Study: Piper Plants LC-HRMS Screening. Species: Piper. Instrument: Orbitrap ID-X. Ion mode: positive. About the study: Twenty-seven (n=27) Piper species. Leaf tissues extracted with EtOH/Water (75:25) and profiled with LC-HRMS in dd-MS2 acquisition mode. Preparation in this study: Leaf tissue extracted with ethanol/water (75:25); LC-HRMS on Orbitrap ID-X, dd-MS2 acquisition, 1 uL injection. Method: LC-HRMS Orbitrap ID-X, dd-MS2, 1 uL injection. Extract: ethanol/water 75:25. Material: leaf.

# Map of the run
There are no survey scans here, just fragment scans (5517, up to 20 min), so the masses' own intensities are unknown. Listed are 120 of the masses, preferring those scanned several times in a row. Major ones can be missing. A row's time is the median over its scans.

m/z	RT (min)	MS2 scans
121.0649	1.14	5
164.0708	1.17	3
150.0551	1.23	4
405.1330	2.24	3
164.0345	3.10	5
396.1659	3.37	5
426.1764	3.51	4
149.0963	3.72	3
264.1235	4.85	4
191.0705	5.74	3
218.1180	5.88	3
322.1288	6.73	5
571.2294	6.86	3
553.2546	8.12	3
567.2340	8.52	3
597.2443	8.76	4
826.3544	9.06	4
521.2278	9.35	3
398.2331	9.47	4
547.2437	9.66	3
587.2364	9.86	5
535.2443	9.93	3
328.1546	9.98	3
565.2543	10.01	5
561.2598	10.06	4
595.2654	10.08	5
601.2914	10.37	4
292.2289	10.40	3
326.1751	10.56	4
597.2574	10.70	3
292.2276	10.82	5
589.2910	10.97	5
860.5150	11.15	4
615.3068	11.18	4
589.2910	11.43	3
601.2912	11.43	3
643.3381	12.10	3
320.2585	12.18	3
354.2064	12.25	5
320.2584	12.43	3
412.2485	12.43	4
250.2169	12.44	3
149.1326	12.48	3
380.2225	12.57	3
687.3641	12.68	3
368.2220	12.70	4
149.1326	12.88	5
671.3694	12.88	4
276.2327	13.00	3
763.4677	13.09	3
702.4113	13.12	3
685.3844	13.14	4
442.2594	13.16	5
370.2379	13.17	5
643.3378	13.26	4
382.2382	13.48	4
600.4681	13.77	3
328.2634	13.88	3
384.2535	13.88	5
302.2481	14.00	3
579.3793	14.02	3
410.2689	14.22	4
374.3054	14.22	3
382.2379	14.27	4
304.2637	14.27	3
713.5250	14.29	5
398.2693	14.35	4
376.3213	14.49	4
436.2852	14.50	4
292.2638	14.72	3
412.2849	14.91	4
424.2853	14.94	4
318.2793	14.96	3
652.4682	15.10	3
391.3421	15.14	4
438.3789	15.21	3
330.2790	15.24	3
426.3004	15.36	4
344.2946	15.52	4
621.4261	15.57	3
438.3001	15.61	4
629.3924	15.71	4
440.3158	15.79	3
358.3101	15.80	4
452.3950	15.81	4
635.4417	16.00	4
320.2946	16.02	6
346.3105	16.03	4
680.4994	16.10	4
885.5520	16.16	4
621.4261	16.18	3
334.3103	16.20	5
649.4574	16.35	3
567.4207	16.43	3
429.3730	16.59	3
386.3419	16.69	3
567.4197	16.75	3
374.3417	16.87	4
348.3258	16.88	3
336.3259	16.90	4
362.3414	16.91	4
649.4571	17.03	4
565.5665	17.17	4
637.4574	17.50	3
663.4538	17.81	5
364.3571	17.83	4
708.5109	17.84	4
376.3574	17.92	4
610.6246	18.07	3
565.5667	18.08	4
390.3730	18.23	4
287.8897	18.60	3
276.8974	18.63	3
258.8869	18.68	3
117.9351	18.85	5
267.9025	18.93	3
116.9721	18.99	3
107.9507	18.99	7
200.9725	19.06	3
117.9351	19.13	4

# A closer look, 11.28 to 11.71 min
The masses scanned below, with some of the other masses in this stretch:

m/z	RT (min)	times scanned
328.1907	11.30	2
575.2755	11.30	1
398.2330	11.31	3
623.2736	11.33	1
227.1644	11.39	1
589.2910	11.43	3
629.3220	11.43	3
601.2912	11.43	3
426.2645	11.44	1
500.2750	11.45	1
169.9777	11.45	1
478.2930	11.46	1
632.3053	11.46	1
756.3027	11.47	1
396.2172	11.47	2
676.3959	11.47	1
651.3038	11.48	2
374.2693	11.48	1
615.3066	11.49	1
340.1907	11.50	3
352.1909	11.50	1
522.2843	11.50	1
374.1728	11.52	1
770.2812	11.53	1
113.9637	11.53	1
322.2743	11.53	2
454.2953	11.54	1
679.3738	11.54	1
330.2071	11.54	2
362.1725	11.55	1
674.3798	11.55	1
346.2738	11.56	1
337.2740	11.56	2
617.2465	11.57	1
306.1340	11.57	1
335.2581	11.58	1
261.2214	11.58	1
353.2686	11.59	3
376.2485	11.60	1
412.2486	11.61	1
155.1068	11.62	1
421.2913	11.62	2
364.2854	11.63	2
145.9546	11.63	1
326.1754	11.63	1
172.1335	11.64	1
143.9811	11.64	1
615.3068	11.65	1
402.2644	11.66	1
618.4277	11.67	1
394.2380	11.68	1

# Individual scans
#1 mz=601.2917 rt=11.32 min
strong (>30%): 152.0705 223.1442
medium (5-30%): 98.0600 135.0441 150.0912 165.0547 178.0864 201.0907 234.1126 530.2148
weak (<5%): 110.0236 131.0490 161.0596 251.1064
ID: By mass alone: 152.0705 C8H10NO2+, 150.0912 C9H12NO+, 98.0600 C5H8NO+. Ranked ion formulas (unconfirmed): C35H41N2O7+, score 0.17. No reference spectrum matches.

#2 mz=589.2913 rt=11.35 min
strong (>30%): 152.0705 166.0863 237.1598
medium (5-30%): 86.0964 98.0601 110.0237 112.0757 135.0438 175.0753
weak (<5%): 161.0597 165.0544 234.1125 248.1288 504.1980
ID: By mass alone: 166.0863 C9H12NO2+, 152.0705 C8H10NO2+, 112.0757 C6H10NO+, 110.0237 C5H4NO2+, 98.0601 C5H8NO+, 86.0964 C5H12N+. Ranked ion formulas (unconfirmed): C34H41N2O7+, score 0.25. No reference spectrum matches.

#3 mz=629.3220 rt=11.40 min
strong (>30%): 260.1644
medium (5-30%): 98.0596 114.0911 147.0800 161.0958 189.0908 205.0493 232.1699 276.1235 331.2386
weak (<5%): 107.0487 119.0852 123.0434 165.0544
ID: By mass alone: 114.0911 C6H12NO+, 98.0596 C5H8NO+. Ranked ion formulas (unconfirmed): C37H45N2O7+, score 0.13. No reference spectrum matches.

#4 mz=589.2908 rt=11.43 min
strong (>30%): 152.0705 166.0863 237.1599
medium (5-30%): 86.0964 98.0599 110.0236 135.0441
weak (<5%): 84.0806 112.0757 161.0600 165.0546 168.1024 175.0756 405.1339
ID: Composition C34H41N2O7+; not identified further. This scan alone may not settle the call. Estimated probability 0.90.
Assigned peaks:
m/z 86.0964 C5H12N+
m/z 98.0599 C5H8NO+
m/z 110.0236 C5H4NO2+
m/z 112.0757 C6H10NO+
m/z 135.0441 C8H7O2+
m/z 152.0705 C8H10NO2+
m/z 166.0863 C9H12NO2+
m/z 175.0756 C11H11O2+
m/z 237.1599 C13H21N2O2+

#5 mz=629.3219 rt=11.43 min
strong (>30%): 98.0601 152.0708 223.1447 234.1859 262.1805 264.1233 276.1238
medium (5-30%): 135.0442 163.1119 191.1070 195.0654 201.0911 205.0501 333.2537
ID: By mass alone: 163.1119 C11H15O+, 152.0708 C8H10NO2+, 98.0601 C5H8NO+. Ranked ion formulas (unconfirmed): C37H45N2O7+, score 0.09. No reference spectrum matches.

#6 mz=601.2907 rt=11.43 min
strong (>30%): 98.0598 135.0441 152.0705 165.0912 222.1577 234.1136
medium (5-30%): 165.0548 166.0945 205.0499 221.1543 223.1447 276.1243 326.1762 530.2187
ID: By mass alone: 165.0912 C10H13O2+, 152.0705 C8H10NO2+, 98.0598 C5H8NO+. No confident formula. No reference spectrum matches.

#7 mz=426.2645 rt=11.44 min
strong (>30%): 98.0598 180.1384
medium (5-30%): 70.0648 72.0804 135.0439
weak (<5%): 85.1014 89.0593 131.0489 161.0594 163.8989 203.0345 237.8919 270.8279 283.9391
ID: Best ion formula, uncertain: C26H36NO4+. Estimated probability 0.88.
Possible structures (probability):
34% CCCC=C(CC(=O)N1CCCC1)c1c(O)cc(C)c2c1OC1(CCCCC1)CC2=O as [M+H]+
3% 16-phenoxy tetranor PGF2alpha cyclopropyl methyl amide, O=C(CCCC=CCC1C(O)CC(O)C1C=CC(O)COc1ccccc1)NCC1CC1 as [M+H-H2O]+
63% something else
Assigned peaks:
m/z 70.0648 C4H8N+
m/z 72.0804 C4H10N+
m/z 98.0598 C5H8NO+
m/z 135.0439 C8H7O2+
m/z 180.1384 C11H18NO+

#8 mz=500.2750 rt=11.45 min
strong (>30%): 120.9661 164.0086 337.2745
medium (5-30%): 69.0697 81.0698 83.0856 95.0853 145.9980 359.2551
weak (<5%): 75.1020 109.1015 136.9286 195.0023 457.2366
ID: Likely the lipid LPE 18:2 (C23H44NO7P, [M+Na]+). Estimated probability 0.89.
Assigned peaks:
m/z 69.0697 C5H9+
m/z 81.0698 C6H9+
m/z 83.0856 C6H11+
m/z 95.0853 C7H11+
m/z 109.1015 C8H13+
m/z 145.9980 C2H6NNaO3P+
m/z 164.0086 C2H8NNaO4P+
m/z 337.2745 C21H37O3+
m/z 359.2551 C21H36NaO3+

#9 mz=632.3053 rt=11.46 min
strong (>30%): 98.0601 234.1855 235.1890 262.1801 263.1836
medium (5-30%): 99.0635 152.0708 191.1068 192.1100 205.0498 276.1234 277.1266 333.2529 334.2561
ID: By mass alone: 152.0708 C8H10NO2+, 98.0601 C5H8NO+. No confident formula. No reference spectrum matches.

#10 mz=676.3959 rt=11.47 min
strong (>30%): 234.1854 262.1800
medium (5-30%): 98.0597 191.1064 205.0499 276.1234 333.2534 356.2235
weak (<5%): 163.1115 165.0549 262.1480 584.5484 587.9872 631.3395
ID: By mass alone: 98.0597 C5H8NO+. Ranked ion formulas (unconfirmed): C39H54N3O7+, score 0.10. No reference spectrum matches.

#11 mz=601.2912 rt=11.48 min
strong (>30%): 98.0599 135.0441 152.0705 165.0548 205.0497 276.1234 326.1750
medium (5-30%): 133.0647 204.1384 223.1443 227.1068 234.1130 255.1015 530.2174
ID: By mass alone: 152.0705 C8H10NO2+, 98.0599 C5H8NO+. Ranked ion formulas (unconfirmed): C35H41N2O7+, score 0.21. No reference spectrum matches.

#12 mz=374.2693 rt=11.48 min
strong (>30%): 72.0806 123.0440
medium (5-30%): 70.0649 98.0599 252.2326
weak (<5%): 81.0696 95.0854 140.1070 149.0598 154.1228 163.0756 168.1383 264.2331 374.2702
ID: Composition C23H36NO3+; not identified further. Estimated probability 0.99.
Assigned peaks:
m/z 70.0649 C4H8N+
m/z 72.0806 C4H10N+
m/z 98.0599 C5H8NO+
m/z 123.0440 C7H7O2+
m/z 149.0598 C9H9O2+
m/z 163.0756 C10H11O2+
m/z 252.2326 C16H30NO+
m/z 264.2331 C17H30NO+
m/z 374.2702 C23H36NO3+ (precursor)

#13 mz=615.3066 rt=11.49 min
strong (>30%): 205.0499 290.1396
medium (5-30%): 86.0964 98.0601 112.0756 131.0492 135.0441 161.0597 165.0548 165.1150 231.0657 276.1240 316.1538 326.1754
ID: C36H43N2O7+; most likely C36H42N2O7 as [M+H]+. No structure assigned. Estimated probability 0.76. Likely class: Benzodioxoles.
Assigned peaks:
m/z 86.0964 C5H12N+
m/z 98.0601 C5H8NO+
m/z 112.0756 C6H10NO+
m/z 131.0492 C9H7O+
m/z 135.0441 C8H7O2+
m/z 161.0597 C10H9O2+
m/z 165.0548 C9H9O3+
m/z 205.0499 C11H9O4+
m/z 231.0657 C13H11O4+
m/z 290.1396 C16H20NO4+
m/z 316.1538 C18H22NO4+
m/z 326.1754 C20H24NO3+

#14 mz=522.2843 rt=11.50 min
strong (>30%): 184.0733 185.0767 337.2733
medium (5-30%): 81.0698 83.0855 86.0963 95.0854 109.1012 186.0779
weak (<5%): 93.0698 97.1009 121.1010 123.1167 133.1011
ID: Tentatively the lipid LPS 18:2 (C24H44NO9P, [M+H]+). Estimated probability 0.51.
Assigned peaks:
m/z 81.0698 C6H9+
m/z 83.0855 C6H11+
m/z 86.0963 C5H12N+
m/z 95.0854 C7H11+
m/z 109.1012 C8H13+
m/z 184.0733 C5H15NO4P+
m/z 337.2733 C21H37O3+

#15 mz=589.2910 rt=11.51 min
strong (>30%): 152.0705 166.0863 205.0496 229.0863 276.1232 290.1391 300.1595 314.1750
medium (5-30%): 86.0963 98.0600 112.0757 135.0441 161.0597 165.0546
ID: C34H41N2O7+; most likely C34H40N2O7 as [M+H]+. No structure assigned. Estimated probability 0.92. Likely class: Benzodioxoles.
Assigned peaks:
m/z 86.0963 C5H12N+
m/z 98.0600 C5H8NO+
m/z 112.0757 C6H10NO+
m/z 135.0441 C8H7O2+
m/z 152.0705 C8H10NO2+
m/z 161.0597 C10H9O2+
m/z 165.0546 C9H9O3+
m/z 166.0863 C9H12NO2+
m/z 205.0496 C11H9O4+
m/z 229.0863 C14H13O3+
m/z 276.1232 C15H18NO4+
m/z 290.1391 C16H20NO4+
m/z 300.1595 C18H22NO3+
m/z 314.1750 C19H24NO3+

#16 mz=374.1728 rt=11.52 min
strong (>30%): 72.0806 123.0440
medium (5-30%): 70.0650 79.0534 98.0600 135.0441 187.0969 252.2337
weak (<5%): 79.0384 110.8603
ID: C22H25NNaO3+; most likely C22H25NO3 as [M+Na]+. No structure assigned. Estimated probability 0.82. Likely class: Benzodioxoles. Another ion of the same compound would help confirm this.
Assigned peaks:
m/z 70.0650 C4H8N+
m/z 72.0806 C4H10N+
m/z 79.0384 C2H7O3+
m/z 79.0534 C6H7+
m/z 98.0600 C5H8NO+
m/z 123.0440 C7H7O2+
m/z 135.0441 C8H7O2+
m/z 187.0969 C10H14NNaO+•

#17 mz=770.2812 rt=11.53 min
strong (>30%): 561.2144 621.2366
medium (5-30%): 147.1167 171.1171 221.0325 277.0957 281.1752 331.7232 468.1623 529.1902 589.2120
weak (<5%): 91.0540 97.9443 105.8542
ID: By mass alone: 171.1171 C13H15+, 147.1167 C11H15+. No confident formula. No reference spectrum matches.

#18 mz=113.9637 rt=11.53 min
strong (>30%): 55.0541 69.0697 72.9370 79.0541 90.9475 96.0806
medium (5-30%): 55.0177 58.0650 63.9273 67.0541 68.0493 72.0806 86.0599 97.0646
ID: No confident formula. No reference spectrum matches.

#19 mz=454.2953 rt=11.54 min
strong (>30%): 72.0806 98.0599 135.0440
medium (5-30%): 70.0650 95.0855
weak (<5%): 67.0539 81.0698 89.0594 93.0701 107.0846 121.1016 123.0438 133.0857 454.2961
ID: Composition C28H40NO4+; not identified further. Estimated probability 0.95. Likely class: Benzodioxoles.
Assigned peaks:
m/z 70.0650 C4H8N+
m/z 72.0806 C4H10N+
m/z 81.0698 C6H9+
m/z 95.0855 C7H11+
m/z 98.0599 C5H8NO+
m/z 135.0440 C8H7O2+
m/z 454.2961 C28H40NO4+ (precursor)

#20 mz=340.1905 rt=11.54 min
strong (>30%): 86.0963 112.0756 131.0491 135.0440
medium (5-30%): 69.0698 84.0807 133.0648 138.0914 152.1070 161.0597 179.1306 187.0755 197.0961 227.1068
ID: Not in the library, but it fragments like Pipernonaline (O=C(C=CCCCCC=Cc1ccc2c(c1)OCO2)N1CCCCC1) offset by -2.0157 = -H2. Likely C21H25NO3, observed as [M+H]+. Treat the relationship as a lead only.
Assigned peaks:
m/z 69.0698 C5H9+
m/z 84.0807 C5H10N+
m/z 86.0963 C5H12N+
m/z 112.0756 C6H10NO+
m/z 131.0491 C9H7O+
m/z 133.0648 C9H9O+
m/z 135.0440 C8H7O2+
m/z 138.0914 C8H12NO+
m/z 161.0597 C10H9O2+
m/z 187.0755 C12H11O2+
m/z 197.0961 C14H13O+
m/z 227.1068 C15H15O2+

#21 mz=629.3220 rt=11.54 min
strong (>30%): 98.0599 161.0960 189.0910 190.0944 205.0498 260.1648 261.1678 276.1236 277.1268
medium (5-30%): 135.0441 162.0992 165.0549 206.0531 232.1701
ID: By mass alone: 98.0599 C5H8NO+. No confident formula. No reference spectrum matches.

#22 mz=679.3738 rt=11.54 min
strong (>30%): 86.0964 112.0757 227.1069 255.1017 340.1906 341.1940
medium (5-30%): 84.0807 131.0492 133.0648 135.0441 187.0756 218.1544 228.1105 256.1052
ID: Elutes with scan 20, and together they fit one molecule, C21H25NO3, as [M+H]+ there and [2M+H]+ here. That would make the ion C42H51N2O6+.
Assigned peaks:
m/z 84.0807 C5H10N+
m/z 86.0964 C5H12N+
m/z 112.0757 C6H10NO+
m/z 131.0492 C9H7O+
m/z 133.0648 C9H9O+
m/z 135.0441 C8H7O2+
m/z 187.0756 C12H11O2+
m/z 218.1544 C14H20NO+
m/z 227.1069 C15H15O2+
m/z 228.1105 C10H16N2O4+•
m/z 255.1017 C16H15O3+
m/z 256.1052 C11H16N2O5+•
m/z 340.1906 C21H26NO3+

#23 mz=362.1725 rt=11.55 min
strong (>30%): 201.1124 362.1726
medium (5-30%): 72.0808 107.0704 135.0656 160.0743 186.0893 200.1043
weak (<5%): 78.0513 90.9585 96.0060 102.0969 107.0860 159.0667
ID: Appears at about the same time as scan 20, and the two masses fit one molecule, C21H25NO3, as [M+H]+ there and [M+Na]+ here. Tentatively Dehydropipernonaline, O=C(C=CC=CCCC=Cc1ccc2c(c1)OCO2)N1CCCCC1 (C21H25NO3, [M+Na]+). Estimated probability 0.57. Likely class: Benzodioxoles. Another ion of the same compound would help confirm this.
Assigned peaks:
m/z 72.0808 C4H10N+
m/z 107.0704 C4H11O3+
m/z 186.0893 C10H13NNaO+
m/z 200.1043 C11H15NNaO+
m/z 201.1124 C11H16NNaO+•
m/z 362.1726 C21H25NNaO3+ (precursor)

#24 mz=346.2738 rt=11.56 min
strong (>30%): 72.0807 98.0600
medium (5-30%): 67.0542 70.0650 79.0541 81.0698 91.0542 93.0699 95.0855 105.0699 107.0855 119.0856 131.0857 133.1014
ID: C22H36NO2+; most likely C22H35NO2 as [M+H]+. No structure assigned. Estimated probability 0.75.
Assigned peaks:
m/z 67.0542 C5H7+
m/z 70.0650 C4H8N+
m/z 72.0807 C4H10N+
m/z 79.0541 C6H7+
m/z 81.0698 C6H9+
m/z 91.0542 C7H7+
m/z 93.0699 C7H9+
m/z 95.0855 C7H11+
m/z 98.0600 C5H8NO+
m/z 105.0699 C8H9+
m/z 107.0855 C8H11+
m/z 119.0856 C9H11+
m/z 131.0857 C10H11+
m/z 133.1014 C10H13+

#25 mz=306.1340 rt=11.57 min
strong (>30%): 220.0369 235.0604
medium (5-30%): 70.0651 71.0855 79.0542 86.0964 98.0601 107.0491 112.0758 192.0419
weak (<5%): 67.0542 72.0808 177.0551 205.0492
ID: [M+H]+ of C16H19NO5; a weak lead is COc1c(C=CC(=O)N2CCCC2)cc2c(c1OC)OCO2 or something close to it. Estimated probability 0.50.
Possible structures for C16H19NO5 [M+H]+ (probability):
28% COc1c(C=CC(=O)N2CCCC2)cc2c(c1OC)OCO2
28% COc1cc(C=CC(=O)N2CCCC2)c(OC)c2c1OCO2
44% something else
Assigned peaks:
m/z 70.0651 C4H8N+
m/z 71.0855 C5H11+
m/z 72.0808 C4H10N+
m/z 79.0542 C6H7+
m/z 86.0964 C5H12N+
m/z 98.0601 C5H8NO+
m/z 107.0491 C7H7O+
m/z 112.0758 C6H10NO+
m/z 177.0551 C10H9O3+
m/z 205.0492 C11H9O4+
m/z 220.0369 C11H8O5+•
m/z 235.0604 C12H11O5+ (loss of C4H9N)

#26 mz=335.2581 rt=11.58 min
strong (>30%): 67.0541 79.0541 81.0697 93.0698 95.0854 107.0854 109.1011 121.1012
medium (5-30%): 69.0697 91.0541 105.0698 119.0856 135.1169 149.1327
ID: Composition C21H35O3+; not identified further. Estimated probability 1.00.
Assigned peaks:
m/z 67.0541 C5H7+
m/z 69.0697 C5H9+
m/z 79.0541 C6H7+
m/z 81.0697 C6H9+
m/z 91.0541 C7H7+
m/z 93.0698 C7H9+
m/z 95.0854 C7H11+
m/z 105.0698 C8H9+
m/z 107.0854 C8H11+
m/z 109.1011 C8H13+
m/z 119.0856 C9H11+
m/z 121.1012 C9H13+
m/z 135.1169 C10H15+
m/z 149.1327 C11H17+

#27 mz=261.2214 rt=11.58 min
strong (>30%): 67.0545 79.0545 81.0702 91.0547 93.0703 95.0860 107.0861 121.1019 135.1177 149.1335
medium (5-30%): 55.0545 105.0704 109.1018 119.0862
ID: Composition C18H29O+; not identified further. Estimated probability 1.00.
Assigned peaks:
m/z 55.0545 C4H7+
m/z 67.0545 C5H7+
m/z 79.0545 C6H7+
m/z 81.0702 C6H9+
m/z 91.0547 C7H7+
m/z 93.0703 C7H9+
m/z 95.0860 C7H11+
m/z 105.0704 C8H9+
m/z 107.0861 C8H11+
m/z 109.1018 C8H13+
m/z 119.0862 C9H11+
m/z 121.1019 C9H13+
m/z 135.1177 C10H15+

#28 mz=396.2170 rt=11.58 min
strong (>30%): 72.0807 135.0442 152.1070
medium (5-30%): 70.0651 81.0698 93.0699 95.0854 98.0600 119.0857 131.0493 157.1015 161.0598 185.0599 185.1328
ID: Composition C24H30NO4+; not identified further. Estimated probability 0.95.
Assigned peaks:
m/z 70.0651 C4H8N+
m/z 72.0807 C4H10N+
m/z 81.0698 C6H9+
m/z 93.0699 C7H9+
m/z 95.0854 C7H11+
m/z 98.0600 C5H8NO+
m/z 119.0857 C9H11+
m/z 131.0493 C9H7O+
m/z 135.0442 C8H7O2+
m/z 152.1070 C9H14NO+
m/z 157.1015 C12H13+
m/z 161.0598 C10H9O2+
m/z 185.0599 C12H9O2+
m/z 185.1328 C14H17+

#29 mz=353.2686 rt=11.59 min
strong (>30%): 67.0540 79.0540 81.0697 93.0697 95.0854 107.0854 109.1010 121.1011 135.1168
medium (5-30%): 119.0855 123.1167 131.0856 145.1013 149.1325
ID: Lipid MG 18:3 (C21H36O4, [M+H]+); chains and positions are not fixed. Estimated probability 0.93.
Assigned peaks:
m/z 67.0540 C5H7+
m/z 79.0540 C6H7+
m/z 81.0697 C6H9+
m/z 93.0697 C7H9+
m/z 95.0854 C7H11+
m/z 107.0854 C8H11+
m/z 109.1010 C8H13+
m/z 119.0855 C9H11+
m/z 121.1011 C9H13+
m/z 123.1167 C9H15+
m/z 131.0856 C10H11+
m/z 135.1168 C10H15+
m/z 145.1013 C11H13+
m/z 149.1325 C11H17+

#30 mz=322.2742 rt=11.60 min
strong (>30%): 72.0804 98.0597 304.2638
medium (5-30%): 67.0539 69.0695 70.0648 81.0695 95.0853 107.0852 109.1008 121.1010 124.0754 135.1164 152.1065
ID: C20H36NO2+; most likely C20H35NO2 as [M+H]+. No structure assigned. Estimated probability 0.83.
Assigned peaks:
m/z 67.0539 C5H7+
m/z 69.0695 C5H9+
m/z 70.0648 C4H8N+
m/z 72.0804 C4H10N+
m/z 81.0695 C6H9+
m/z 95.0853 C7H11+
m/z 98.0597 C5H8NO+
m/z 107.0852 C8H11+
m/z 109.1008 C8H13+
m/z 121.1010 C9H13+
m/z 124.0754 C7H10NO+
m/z 135.1164 C10H15+
m/z 152.1065 C9H14NO+
m/z 304.2638 C20H34NO+ (loss of H2O)

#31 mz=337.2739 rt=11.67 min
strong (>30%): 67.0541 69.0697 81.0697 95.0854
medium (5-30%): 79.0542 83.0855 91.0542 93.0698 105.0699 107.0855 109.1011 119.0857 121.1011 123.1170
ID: Composition C21H37O3+; not identified further. Estimated probability 1.00.
Assigned peaks:
m/z 67.0541 C5H7+
m/z 69.0697 C5H9+
m/z 79.0542 C6H7+
m/z 81.0697 C6H9+
m/z 83.0855 C6H11+
m/z 91.0542 C7H7+
m/z 93.0698 C7H9+
m/z 95.0854 C7H11+
m/z 105.0699 C8H9+
m/z 107.0855 C8H11+
m/z 109.1011 C8H13+
m/z 119.0857 C9H11+
m/z 121.1011 C9H13+
m/z 123.1170 C9H15+

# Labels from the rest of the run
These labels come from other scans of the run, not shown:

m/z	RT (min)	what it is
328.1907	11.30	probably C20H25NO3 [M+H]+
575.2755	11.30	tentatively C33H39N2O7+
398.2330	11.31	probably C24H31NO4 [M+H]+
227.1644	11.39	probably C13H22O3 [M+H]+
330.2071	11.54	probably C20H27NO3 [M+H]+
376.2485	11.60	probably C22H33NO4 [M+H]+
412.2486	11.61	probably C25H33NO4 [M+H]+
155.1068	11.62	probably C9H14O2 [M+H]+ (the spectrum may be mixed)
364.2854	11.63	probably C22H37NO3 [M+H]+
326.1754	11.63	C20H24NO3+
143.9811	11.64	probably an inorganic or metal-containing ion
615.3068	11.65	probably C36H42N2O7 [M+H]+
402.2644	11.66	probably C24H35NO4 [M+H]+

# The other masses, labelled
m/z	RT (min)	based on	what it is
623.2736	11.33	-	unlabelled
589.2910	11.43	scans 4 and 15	probably C34H40N2O7 [M+H]+
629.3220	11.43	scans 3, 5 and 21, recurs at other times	unlabelled (perhaps background, or a peak's tail)
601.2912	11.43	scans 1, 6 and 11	unlabelled
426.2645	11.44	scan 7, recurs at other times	tentatively C26H36NO4+ (perhaps background, or a peak's tail)
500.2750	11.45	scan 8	likely LPE 18:2, C23H44NO7P [M+Na]+
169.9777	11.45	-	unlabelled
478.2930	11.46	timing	probably [M+H]+ of the molecule that gives 500.2750 (likely LPE 18:2)
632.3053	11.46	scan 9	unlabelled
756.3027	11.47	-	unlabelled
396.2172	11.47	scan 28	C24H30NO4+
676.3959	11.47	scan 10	unlabelled
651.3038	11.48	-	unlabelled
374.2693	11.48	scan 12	C23H36NO3+
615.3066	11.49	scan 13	probably C36H42N2O7 [M+H]+
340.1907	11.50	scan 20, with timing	probably [M+H]+ of the molecule that gives 362.1725 (tentatively Dehydropipernonaline)
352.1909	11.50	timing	probably [M+H]+ of the molecule that gives 374.1728 (C22H25NO3)
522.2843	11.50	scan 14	tentatively LPS 18:2, C24H44NO9P [M+H]+
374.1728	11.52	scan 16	probably C22H25NO3 [M+Na]+
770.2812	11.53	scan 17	unlabelled
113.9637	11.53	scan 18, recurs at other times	unlabelled (perhaps background, or a peak's tail)
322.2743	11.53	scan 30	probably C20H35NO2 [M+H]+
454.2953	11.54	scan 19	C28H40NO4+
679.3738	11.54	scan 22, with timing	probably [2M+H]+ of the molecule that gives 362.1725 (tentatively Dehydropipernonaline)
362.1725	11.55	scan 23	tentatively Dehydropipernonaline, C21H25NO3 [M+Na]+
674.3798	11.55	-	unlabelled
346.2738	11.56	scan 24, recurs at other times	probably C22H35NO2 [M+H]+ (perhaps background, or a peak's tail)
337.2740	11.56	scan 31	C21H37O3+
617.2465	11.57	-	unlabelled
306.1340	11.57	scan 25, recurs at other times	tentatively COc1c(C=CC(=O)N2CCCC2)cc2c(c1OC)OCO2 or an isomer, C16H19NO5 [M+H]+ (perhaps background, or a peak's tail)
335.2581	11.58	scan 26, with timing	probably [M+H-H2O]+ of the molecule that gives 353.2686 (MG 18:3)
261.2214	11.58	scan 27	C18H29O+
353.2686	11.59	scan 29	MG 18:3, C21H36O4 [M+H]+
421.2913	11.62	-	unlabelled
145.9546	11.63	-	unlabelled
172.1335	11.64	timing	probably [M+NH4]+ of the molecule that gives 155.1068 (C9H14O2)
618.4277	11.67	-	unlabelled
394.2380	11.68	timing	probably [M+H-H2O]+ of the molecule that gives 412.2486 (C25H33NO4)

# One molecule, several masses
- At 11.45 min, 2 masses probably come from one molecule, likely LPE 18:2 (C23H44NO7P): 500.2750 [M+Na]+ and 478.2930 [M+H]+.
- At 11.52 min, 2 masses probably come from one molecule, C22H25NO3: 374.1728 [M+Na]+ and 352.1909 [M+H]+.
- At 11.55 min, 3 masses probably come from one molecule, tentatively Dehydropipernonaline (C21H25NO3): 362.1725 [M+Na]+, 340.1907 [M+H]+ and 679.3738 [2M+H]+.
- At 11.59 min, 2 masses probably come from one molecule, MG 18:3 (C21H36O4): 353.2686 [M+H]+ and 335.2581 [M+H-H2O]+.
- At 11.61 min, 2 masses probably come from one molecule, C25H33NO4: 412.2486 [M+H]+ and 394.2380 [M+H-H2O]+.
- At 11.62 min, 2 masses probably come from one molecule, C9H14O2: 155.1068 [M+H]+ and 172.1335 [M+NH4]+.